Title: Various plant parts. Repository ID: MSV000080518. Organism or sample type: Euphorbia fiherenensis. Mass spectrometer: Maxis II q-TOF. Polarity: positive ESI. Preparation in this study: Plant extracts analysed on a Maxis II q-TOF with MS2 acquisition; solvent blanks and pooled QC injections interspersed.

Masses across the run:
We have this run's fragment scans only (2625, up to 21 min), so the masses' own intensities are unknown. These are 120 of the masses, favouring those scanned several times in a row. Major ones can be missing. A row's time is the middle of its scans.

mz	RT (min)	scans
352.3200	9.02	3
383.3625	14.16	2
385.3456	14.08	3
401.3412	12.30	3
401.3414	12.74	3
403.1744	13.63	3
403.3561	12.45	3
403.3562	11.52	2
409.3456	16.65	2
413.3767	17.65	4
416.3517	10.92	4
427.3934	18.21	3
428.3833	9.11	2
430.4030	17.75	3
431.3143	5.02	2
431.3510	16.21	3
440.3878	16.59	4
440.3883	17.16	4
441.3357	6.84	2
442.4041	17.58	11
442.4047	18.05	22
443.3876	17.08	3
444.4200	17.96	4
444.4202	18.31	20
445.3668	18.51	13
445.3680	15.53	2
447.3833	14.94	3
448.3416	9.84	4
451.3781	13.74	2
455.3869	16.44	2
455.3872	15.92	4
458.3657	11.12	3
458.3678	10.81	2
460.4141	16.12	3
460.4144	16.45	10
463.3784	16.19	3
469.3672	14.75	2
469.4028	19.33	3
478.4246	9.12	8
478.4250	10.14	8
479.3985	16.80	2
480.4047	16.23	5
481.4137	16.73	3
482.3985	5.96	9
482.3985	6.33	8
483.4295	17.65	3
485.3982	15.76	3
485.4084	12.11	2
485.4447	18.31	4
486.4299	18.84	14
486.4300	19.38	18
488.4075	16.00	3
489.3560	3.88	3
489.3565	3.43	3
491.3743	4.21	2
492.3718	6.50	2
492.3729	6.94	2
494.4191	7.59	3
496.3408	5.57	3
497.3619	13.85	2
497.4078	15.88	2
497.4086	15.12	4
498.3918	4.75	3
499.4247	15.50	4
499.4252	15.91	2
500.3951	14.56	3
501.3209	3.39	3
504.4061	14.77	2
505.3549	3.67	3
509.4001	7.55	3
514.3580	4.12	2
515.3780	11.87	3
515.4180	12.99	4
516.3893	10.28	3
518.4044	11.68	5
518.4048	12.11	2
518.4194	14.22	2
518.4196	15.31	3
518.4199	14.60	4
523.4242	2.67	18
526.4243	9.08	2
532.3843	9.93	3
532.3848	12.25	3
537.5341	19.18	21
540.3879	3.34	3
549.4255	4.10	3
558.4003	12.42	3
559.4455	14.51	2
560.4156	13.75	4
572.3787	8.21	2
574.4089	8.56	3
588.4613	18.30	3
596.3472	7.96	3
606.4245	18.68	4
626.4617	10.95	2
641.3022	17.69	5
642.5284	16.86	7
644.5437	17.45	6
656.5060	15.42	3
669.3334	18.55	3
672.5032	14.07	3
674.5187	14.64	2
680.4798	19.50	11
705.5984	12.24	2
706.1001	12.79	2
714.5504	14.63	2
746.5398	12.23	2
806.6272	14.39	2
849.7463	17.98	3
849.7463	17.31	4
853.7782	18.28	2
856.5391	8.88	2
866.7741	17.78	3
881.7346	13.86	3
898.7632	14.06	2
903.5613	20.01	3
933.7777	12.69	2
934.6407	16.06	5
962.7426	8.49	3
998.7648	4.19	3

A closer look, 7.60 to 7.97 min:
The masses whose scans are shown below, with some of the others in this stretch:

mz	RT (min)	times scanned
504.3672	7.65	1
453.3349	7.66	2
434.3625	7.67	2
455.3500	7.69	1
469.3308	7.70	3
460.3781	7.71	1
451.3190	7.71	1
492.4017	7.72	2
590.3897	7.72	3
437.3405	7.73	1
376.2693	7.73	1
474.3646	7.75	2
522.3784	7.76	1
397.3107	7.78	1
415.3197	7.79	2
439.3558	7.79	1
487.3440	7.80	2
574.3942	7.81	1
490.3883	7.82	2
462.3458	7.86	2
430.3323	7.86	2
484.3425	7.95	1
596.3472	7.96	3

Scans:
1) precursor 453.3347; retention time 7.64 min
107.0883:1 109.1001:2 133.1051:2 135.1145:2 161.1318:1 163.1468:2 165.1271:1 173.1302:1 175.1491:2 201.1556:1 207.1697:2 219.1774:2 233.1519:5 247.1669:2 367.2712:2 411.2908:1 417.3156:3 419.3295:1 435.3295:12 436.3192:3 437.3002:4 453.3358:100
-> Best ion formula, uncertain: C30H45O3+.
Fragment ions: 109.1001 C8H13+; 165.1271 C11H17O+; 173.1302 C13H17+; 175.1491 C13H19+; 233.1519 C15H21O2+; 247.1669 C16H23O2+; 411.2908 C27H39O3+ loss of C3H6; 417.3156 C30H41O+ loss of 2 H2O; 435.3295 C30H43O2+ loss of H2O; 437.3002 C29H41O3+ loss of CH4; 453.3358 C30H45O3+ (precursor)

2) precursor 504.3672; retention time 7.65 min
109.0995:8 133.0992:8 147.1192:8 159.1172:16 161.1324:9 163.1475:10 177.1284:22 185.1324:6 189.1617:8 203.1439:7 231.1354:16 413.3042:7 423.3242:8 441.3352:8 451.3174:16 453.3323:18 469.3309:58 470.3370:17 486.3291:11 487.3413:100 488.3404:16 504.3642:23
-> Likely formula C30H46O5 ([M+NH4]+, ion C30H50NO5+).
Fragment ions: 109.0995 C8H13+; 133.0992 C10H13+; 159.1172 C12H15+; 177.1284 C12H17O+; 185.1324 C14H17+; 203.1439 C14H19O+; 231.1354 C15H19O2+; 413.3042 C27H41O3+ loss of C3H9NO2; 423.3242 C29H43O2+; 441.3352 C29H45O3+ loss of CH5NO2; 451.3174 C30H43O3+ loss of 2 H2O + NH3; 469.3309 C30H45O4+ loss of H2O + NH3; 487.3413 C30H47O5+ loss of NH3; 488.3404 C29H46NO5+ loss of CH4; 504.3642 C30H50NO5+ (precursor)

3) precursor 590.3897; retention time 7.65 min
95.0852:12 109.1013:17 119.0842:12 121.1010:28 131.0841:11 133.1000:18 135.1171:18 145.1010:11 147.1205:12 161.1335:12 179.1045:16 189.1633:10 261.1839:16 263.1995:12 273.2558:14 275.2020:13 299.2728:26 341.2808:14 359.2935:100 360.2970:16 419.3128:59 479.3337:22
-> No formula scored well. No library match.

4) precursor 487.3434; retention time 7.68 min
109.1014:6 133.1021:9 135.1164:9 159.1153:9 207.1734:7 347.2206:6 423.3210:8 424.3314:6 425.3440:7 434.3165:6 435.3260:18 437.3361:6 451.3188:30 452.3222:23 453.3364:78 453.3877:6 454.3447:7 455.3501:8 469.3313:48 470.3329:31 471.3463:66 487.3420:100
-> Ion formula C30H47O5+; adduct and structure open.

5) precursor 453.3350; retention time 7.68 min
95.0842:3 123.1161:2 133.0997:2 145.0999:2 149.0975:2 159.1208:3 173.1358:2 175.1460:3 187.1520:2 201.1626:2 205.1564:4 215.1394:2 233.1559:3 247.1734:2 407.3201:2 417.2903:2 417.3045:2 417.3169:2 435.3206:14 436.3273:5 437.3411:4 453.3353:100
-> Best ion formula, uncertain: C30H45O3+.
Fragment ions: 95.0842 C7H11+; 133.0997 C10H13+; 145.0999 C11H13+; 149.0975 C10H13O+; 175.1460 C13H19+; 201.1626 C15H21+; 205.1564 C14H21O+; 233.1559 C15H21O2+; 417.3169 C30H41O+ loss of 2 H2O; 435.3206 C30H43O2+ loss of H2O; 453.3353 C30H45O3+ (precursor)

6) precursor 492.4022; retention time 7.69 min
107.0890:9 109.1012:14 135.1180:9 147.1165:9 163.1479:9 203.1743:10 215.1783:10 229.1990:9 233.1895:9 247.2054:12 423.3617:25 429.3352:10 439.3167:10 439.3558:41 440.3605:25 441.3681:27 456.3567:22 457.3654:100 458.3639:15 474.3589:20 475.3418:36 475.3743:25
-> Likely formula C30H50O4 ([M+NH4]+, ion C30H54NO4+). A better scan would help confirm this.
Structure candidates for C30H50O4 [M+NH4]+, most likely first: 17% eichlerianic acid, C=C(C)C1CCC2(C)C(CCC3C(C4(C)CCC(C(C)(C)O)O4)CCC32C)C1(C)CCC(=O)O; 83% something else
Fragment ions: 109.1012 C8H13+; 147.1165 C11H15+; 215.1783 C16H23+; 233.1895 C16H25O+; 247.2054 C17H27O+; 429.3352 C28H45O3+; 439.3558 C30H47O2+ loss of 2 H2O + NH3; 457.3654 C30H49O3+ loss of H2O + NH3; 458.3639 C29H48NO3+; 475.3743 C30H51O4+ loss of NH3

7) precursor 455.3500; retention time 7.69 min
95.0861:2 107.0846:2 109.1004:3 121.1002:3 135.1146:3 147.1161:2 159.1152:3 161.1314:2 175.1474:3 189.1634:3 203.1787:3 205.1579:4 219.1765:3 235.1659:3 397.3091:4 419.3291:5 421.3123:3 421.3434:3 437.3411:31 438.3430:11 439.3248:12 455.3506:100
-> Likely formula C30H46O3 ([M+H]+, ion C30H47O3+).
Fragment ions: 95.0861 C7H11+; 107.0846 C8H11+; 109.1004 C8H13+; 147.1161 C11H15+; 159.1152 C12H15+; 175.1474 C13H19+; 205.1579 C14H21O+; 219.1765 C15H23O+; 397.3091 C27H41O2+ loss of C3H6O; 419.3291 C30H43O+ loss of 2 H2O; 421.3123 C29H41O2+; 437.3411 C30H45O2+ loss of H2O; 439.3248 C29H43O3+ loss of CH4; 455.3506 C30H47O3+ (precursor)

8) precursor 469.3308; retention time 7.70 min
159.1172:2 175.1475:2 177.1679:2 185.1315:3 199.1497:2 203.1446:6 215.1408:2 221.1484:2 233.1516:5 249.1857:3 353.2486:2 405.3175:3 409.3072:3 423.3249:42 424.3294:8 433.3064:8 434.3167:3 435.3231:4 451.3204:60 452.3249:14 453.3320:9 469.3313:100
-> Likely formula C30H44O4 ([M+H]+, ion C30H45O4+).
Structure candidates for C30H44O4 [M+H]+, most likely first: 15% Ganoderic acid dm, CC(=CCCC(C)C1CCC2(C)C3=C(CCC12C)C1(C)CCC(=O)C(C)(C)C1CC3=O)C(=O)O; 6% 3-oxoglycyrrhetinic acid, CC1(C(=O)O)CCC2(C)CCC3(C)C(=CC(=O)C4C5(C)CCC(=O)C(C)(C)C5CCC43C)C2C1; 79% something else
Fragment ions: 185.1315 C14H17+; 203.1446 C14H19O+; 233.1516 C15H21O2+; 249.1857 C16H25O2+; 405.3175 C29H41O+ loss of CH2O2 + H2O; 409.3072 C28H41O2+ loss of C2H4O2; 423.3249 C29H43O2+ loss of CH2O2; 433.3064 C30H41O2+ loss of 2 H2O; 451.3204 C30H43O3+ loss of H2O; 469.3313 C30H45O4+ (precursor)

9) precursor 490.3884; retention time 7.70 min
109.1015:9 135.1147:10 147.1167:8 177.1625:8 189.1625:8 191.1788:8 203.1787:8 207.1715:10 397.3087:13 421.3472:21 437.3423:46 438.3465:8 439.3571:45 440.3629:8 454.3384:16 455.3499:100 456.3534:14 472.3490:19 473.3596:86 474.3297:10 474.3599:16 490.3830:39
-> Likely formula C30H48O4 ([M+NH4]+, ion C30H52NO4+).
Fragment ions: 109.1015 C8H13+; 147.1167 C11H15+; 207.1715 C14H23O+; 397.3087 C27H41O2+; 437.3423 C30H45O2+ loss of 2 H2O + NH3; 455.3499 C30H47O3+ loss of H2O + NH3; 473.3596 C30H49O4+ loss of NH3; 474.3599 C29H48NO4+ loss of CH4; 490.3830 C30H52NO4+ (precursor)

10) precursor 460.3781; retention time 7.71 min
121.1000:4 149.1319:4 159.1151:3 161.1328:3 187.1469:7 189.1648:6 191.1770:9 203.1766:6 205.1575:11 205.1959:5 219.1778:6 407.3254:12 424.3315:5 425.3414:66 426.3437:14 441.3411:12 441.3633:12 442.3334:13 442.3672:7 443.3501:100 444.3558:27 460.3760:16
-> Likely formula C29H46O3 ([M+NH4]+, ion C29H50NO3+).
Fragment ions: 187.1469 C14H19+; 205.1575 C14H21O+; 205.1959 C15H25+; 407.3254 C29H43O+ loss of 2 H2O + NH3; 425.3414 C29H45O2+ loss of H2O + NH3; 442.3672 C29H48NO2+ loss of H2O; 443.3501 C29H47O3+ loss of NH3; 460.3760 C29H50NO3+ (precursor)

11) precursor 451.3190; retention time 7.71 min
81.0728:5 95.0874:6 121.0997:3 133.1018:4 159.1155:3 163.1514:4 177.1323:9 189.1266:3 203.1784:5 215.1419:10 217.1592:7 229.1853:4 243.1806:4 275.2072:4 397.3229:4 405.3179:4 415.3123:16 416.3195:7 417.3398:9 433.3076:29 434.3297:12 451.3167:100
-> Best ion formula, uncertain: C30H43O3+.

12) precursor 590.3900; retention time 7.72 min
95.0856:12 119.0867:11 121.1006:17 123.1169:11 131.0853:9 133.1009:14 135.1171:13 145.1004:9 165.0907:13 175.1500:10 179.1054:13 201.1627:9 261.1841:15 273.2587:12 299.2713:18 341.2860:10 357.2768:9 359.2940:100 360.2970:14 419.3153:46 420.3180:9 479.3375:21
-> No formula scored well. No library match.

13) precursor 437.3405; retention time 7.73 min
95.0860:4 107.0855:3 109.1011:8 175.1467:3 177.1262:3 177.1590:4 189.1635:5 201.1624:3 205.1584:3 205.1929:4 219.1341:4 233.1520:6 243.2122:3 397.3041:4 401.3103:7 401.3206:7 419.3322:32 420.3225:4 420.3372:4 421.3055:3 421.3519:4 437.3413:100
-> Best ion formula, uncertain: C30H45O2+.
Fragment ions: 95.0860 C7H11+; 107.0855 C8H11+; 109.1011 C8H13+; 175.1467 C13H19+; 177.1262 C12H17O+; 201.1624 C15H21+; 205.1584 C14H21O+; 205.1929 C15H25+; 233.1520 C15H21O2+; 243.2122 C18H27+; 401.3206 C30H41+ loss of 2 H2O; 419.3322 C30H43O+ loss of H2O; 421.3055 C29H41O2+ loss of CH4; 437.3413 C30H45O2+ (precursor)

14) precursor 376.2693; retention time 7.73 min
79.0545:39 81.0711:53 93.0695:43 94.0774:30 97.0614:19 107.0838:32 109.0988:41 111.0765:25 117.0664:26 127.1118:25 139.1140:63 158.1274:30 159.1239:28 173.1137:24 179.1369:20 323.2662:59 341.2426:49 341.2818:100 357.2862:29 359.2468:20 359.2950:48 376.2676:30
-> By mass alone: 81.0711 C6H9+. No formula scored well. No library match.

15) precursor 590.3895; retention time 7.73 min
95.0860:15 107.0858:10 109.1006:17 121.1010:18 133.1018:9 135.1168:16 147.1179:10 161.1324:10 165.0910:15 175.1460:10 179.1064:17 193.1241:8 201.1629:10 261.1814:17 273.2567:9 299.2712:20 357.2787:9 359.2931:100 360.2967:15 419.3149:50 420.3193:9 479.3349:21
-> By mass alone: 107.0858 C8H11+, 95.0860 C7H11+. No formula scored well. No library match.

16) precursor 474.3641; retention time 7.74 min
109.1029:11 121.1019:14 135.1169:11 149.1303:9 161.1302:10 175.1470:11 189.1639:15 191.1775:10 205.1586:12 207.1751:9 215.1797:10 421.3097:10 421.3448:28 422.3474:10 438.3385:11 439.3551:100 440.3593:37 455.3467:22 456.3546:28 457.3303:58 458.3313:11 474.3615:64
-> Losses from the precursor: H2O to 456.3546, 2 H2O to 438.3385. Formula candidates: C28H48N3O3+ 0.15. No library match.

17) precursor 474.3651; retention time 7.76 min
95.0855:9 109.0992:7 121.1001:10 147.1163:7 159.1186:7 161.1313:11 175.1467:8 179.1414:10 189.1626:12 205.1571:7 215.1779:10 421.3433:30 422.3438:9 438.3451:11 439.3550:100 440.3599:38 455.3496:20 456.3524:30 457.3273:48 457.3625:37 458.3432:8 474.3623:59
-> Best ion formula, uncertain: C30H49O4+. What was isolated is the M+1 isotope of that ion.

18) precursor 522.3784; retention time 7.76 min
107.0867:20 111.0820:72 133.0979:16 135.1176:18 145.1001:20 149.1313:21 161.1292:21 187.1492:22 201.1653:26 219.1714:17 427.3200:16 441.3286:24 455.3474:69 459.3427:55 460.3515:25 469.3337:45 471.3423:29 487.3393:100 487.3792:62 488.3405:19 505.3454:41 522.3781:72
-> Best ion formula, uncertain: C30H52NO6+.
Fragment ions: 107.0867 C8H11+; 111.0820 C7H11O+; 145.1001 C11H13+; 187.1492 C14H19+; 201.1653 C15H21+; 219.1714 C15H23O+; 427.3200 C28H43O3+; 459.3427 C29H47O4+ loss of CH5NO2; 469.3337 C30H45O4+ loss of 2 H2O + NH3; 487.3393 C30H47O5+ loss of H2O + NH3; 505.3454 C30H49O6+ loss of NH3; 522.3781 C30H52NO6+ (precursor)

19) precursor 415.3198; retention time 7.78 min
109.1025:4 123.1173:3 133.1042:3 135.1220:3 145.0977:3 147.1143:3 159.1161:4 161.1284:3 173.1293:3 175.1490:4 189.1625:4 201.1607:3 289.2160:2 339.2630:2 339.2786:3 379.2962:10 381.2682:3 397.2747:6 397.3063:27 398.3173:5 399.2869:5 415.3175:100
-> Ion formula C27H43O3+; adduct and structure open.
Fragment ions: 109.1025 C8H13+; 159.1161 C12H15+; 175.1490 C13H19+; 289.2160 C19H29O2+; 379.2962 C27H39O+ loss of 2 H2O; 397.3063 C27H41O2+ loss of H2O; 399.2869 C26H39O3+ loss of CH4; 415.3175 C27H43O3+ (precursor)

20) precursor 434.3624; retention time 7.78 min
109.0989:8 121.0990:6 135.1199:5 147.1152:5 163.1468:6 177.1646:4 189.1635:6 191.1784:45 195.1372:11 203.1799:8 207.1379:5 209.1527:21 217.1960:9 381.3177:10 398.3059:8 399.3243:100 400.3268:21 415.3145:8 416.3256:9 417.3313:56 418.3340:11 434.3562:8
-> Likely formula C27H44O3 ([M+NH4]+, ion C27H48NO3+).
Fragment ions: 147.1152 C11H15+; 195.1372 C12H19O2+; 207.1379 C13H19O2+; 209.1527 C13H21O2+; 217.1960 C16H25+; 381.3177 C27H41O+ loss of 2 H2O + NH3; 399.3243 C27H43O2+ loss of H2O + NH3; 417.3313 C27H45O3+ loss of NH3

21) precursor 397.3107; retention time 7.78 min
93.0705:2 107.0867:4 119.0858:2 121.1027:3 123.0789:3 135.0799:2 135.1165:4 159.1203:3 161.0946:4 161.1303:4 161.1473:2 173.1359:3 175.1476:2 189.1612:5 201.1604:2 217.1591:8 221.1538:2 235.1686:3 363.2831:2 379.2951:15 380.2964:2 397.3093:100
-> Best ion formula, uncertain: C27H41O2+.
Structure candidates, most likely first: 4% delta7-Dafachronic acid, CC(CCCC(C)C1CCC2C3=CCC4CC(=O)CCC4(C)C3CCC21C)C(=O)O as [M+H-H2O]+; 4% CC(CCc1ccoc1)C1CCC2C3CC=C4CC(O)CCC4(C)C3CCC12C as [M+H]+; 3% CC(C)C#CCC(C)C1CCC2C3C(=O)C=C4CC(O)CCC4(C)C3CCC12C as [M+H]+; 89% something else
Fragment ions: 93.0705 C7H9+; 107.0867 C8H11+; 119.0858 C9H11+; 123.0789 C8H11O+; 135.0799 C9H11O+; 161.0946 C11H13O+; 175.1476 C13H19+; 217.1591 C15H21O+; 221.1538 C14H21O2+; 235.1686 C15H23O2+; 379.2951 C27H39O+ loss of H2O; 397.3093 C27H41O2+ (precursor)

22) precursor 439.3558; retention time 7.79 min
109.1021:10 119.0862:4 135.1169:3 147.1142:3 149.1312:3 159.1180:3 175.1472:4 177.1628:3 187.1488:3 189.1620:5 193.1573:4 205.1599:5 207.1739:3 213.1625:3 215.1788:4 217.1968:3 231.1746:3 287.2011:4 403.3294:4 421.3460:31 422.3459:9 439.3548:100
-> Ion formula C30H47O2+; adduct and structure open.
Fragment ions: 109.1021 C8H13+; 119.0862 C9H11+; 159.1180 C12H15+; 175.1472 C13H19+; 187.1488 C14H19+; 193.1573 C13H21O+; 205.1599 C14H21O+; 207.1739 C14H23O+; 213.1625 C16H21+; 215.1788 C16H23+; 217.1968 C16H25+; 231.1746 C16H23O+; 287.2011 C19H27O2+; 421.3460 C30H45O+ loss of H2O; 439.3548 C30H47O2+ (precursor)

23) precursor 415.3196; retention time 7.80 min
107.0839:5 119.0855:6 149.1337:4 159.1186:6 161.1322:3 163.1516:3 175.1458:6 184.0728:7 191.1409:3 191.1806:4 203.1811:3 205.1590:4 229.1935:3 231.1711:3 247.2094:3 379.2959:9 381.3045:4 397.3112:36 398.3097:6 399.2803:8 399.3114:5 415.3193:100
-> Ion formula C27H43O3+; adduct and structure open.
Fragment ions: 107.0839 C8H11+; 119.0855 C9H11+; 175.1458 C13H19+; 191.1409 C13H19O+; 205.1590 C14H21O+; 229.1935 C17H25+; 231.1711 C16H23O+; 379.2959 C27H39O+ loss of 2 H2O; 397.3112 C27H41O2+ loss of H2O; 415.3193 C27H43O3+ (precursor)

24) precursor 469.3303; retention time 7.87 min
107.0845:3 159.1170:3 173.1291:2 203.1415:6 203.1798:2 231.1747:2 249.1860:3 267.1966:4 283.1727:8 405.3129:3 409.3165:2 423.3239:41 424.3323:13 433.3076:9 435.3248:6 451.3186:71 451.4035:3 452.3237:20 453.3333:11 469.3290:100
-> Ion formula C30H45O4+; adduct and structure open.
Structure candidates for C30H44O4 [M+H]+, most likely first: 10% Ganoderic acid dm, CC(=CCCC(C)C1CCC2(C)C3=C(CCC12C)C1(C)CCC(=O)C(C)(C)C1CC3=O)C(=O)O; 90% something else
Fragment ions: 107.0845 C8H11+; 159.1170 C12H15+; 203.1415 C14H19O+; 267.1966 C16H27O3+; 423.3239 C29H43O2+ loss of CH2O2; 433.3076 C30H41O2+ loss of 2 H2O; 451.3186 C30H43O3+ loss of H2O; 469.3290 C30H45O4+ (precursor)

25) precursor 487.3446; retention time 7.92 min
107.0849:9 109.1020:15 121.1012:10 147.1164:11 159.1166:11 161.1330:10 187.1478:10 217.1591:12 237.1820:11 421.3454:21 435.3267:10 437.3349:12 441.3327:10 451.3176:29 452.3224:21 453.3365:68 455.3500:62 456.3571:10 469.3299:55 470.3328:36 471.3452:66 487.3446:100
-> Ion formula C30H47O5+; adduct and structure open.
Fragment ions: 107.0849 C8H11+; 109.1020 C8H13+; 147.1164 C11H15+; 159.1166 C12H15+; 187.1478 C14H19+; 217.1591 C15H21O+; 237.1820 C15H25O2+; 441.3327 C29H45O3+ loss of CH2O2; 451.3176 C30H43O3+ loss of 2 H2O; 469.3299 C30H45O4+ loss of H2O; 487.3446 C30H47O5+ (precursor)

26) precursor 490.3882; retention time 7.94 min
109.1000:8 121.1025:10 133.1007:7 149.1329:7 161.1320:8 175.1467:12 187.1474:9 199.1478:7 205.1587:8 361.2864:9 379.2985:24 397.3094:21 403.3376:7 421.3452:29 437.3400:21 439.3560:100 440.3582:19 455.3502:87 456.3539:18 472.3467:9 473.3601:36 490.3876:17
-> Likely formula C30H48O4 ([M+NH4]+, ion C30H52NO4+). A better scan would help confirm this.
Fragment ions: 109.1000 C8H13+; 133.1007 C10H13+; 175.1467 C13H19+; 187.1474 C14H19+; 199.1478 C15H19+; 205.1587 C14H21O+; 361.2864 C27H37+; 379.2985 C27H39O+; 397.3094 C27H41O2+; 437.3400 C30H45O2+ loss of 2 H2O + NH3; 455.3502 C30H47O3+ loss of H2O + NH3; 473.3601 C30H49O4+ loss of NH3; 490.3876 C30H52NO4+ (precursor)

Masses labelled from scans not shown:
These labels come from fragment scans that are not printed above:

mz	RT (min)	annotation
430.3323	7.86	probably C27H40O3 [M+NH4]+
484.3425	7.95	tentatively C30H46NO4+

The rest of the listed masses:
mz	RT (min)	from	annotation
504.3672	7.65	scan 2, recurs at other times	probably C30H46O5 [M+NH4]+ (perhaps background, or a peak's tail)
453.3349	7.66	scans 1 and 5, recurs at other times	tentatively C30H45O3+ (perhaps background, or a peak's tail)
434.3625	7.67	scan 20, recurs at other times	probably C27H44O3 [M+NH4]+ (perhaps background, or a peak's tail)
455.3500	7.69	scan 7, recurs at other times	probably C30H46O3 [M+H]+ (perhaps background, or a peak's tail)
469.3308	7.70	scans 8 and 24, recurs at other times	probably C30H44O4 [M+H]+ (perhaps background, or a peak's tail)
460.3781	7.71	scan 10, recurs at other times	probably C29H46O3 [M+NH4]+ (perhaps background, or a peak's tail)
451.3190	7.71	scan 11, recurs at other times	tentatively C30H43O3+ (perhaps background, or a peak's tail)
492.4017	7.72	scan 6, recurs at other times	probably C30H50O4 [M+NH4]+ (perhaps background, or a peak's tail)
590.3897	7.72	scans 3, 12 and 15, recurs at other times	not assigned (perhaps background, or a peak's tail)
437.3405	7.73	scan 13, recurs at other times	tentatively C30H45O2+ (perhaps background, or a peak's tail)
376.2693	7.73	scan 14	not assigned
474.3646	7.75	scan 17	perhaps an isotope peak of C30H49O4+
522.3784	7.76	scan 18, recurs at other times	tentatively C30H52NO6+ (perhaps background, or a peak's tail)
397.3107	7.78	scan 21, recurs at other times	tentatively C27H41O2+ (perhaps background, or a peak's tail)
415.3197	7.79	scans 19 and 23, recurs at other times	C27H43O3+ (perhaps background, or a peak's tail)
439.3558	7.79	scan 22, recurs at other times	C30H47O2+ (perhaps background, or a peak's tail)
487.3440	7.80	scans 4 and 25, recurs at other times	probably C30H47O5+ (perhaps background, or a peak's tail)
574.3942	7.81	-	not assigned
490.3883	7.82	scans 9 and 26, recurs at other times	probably C30H48O4 [M+NH4]+ (perhaps background, or a peak's tail)
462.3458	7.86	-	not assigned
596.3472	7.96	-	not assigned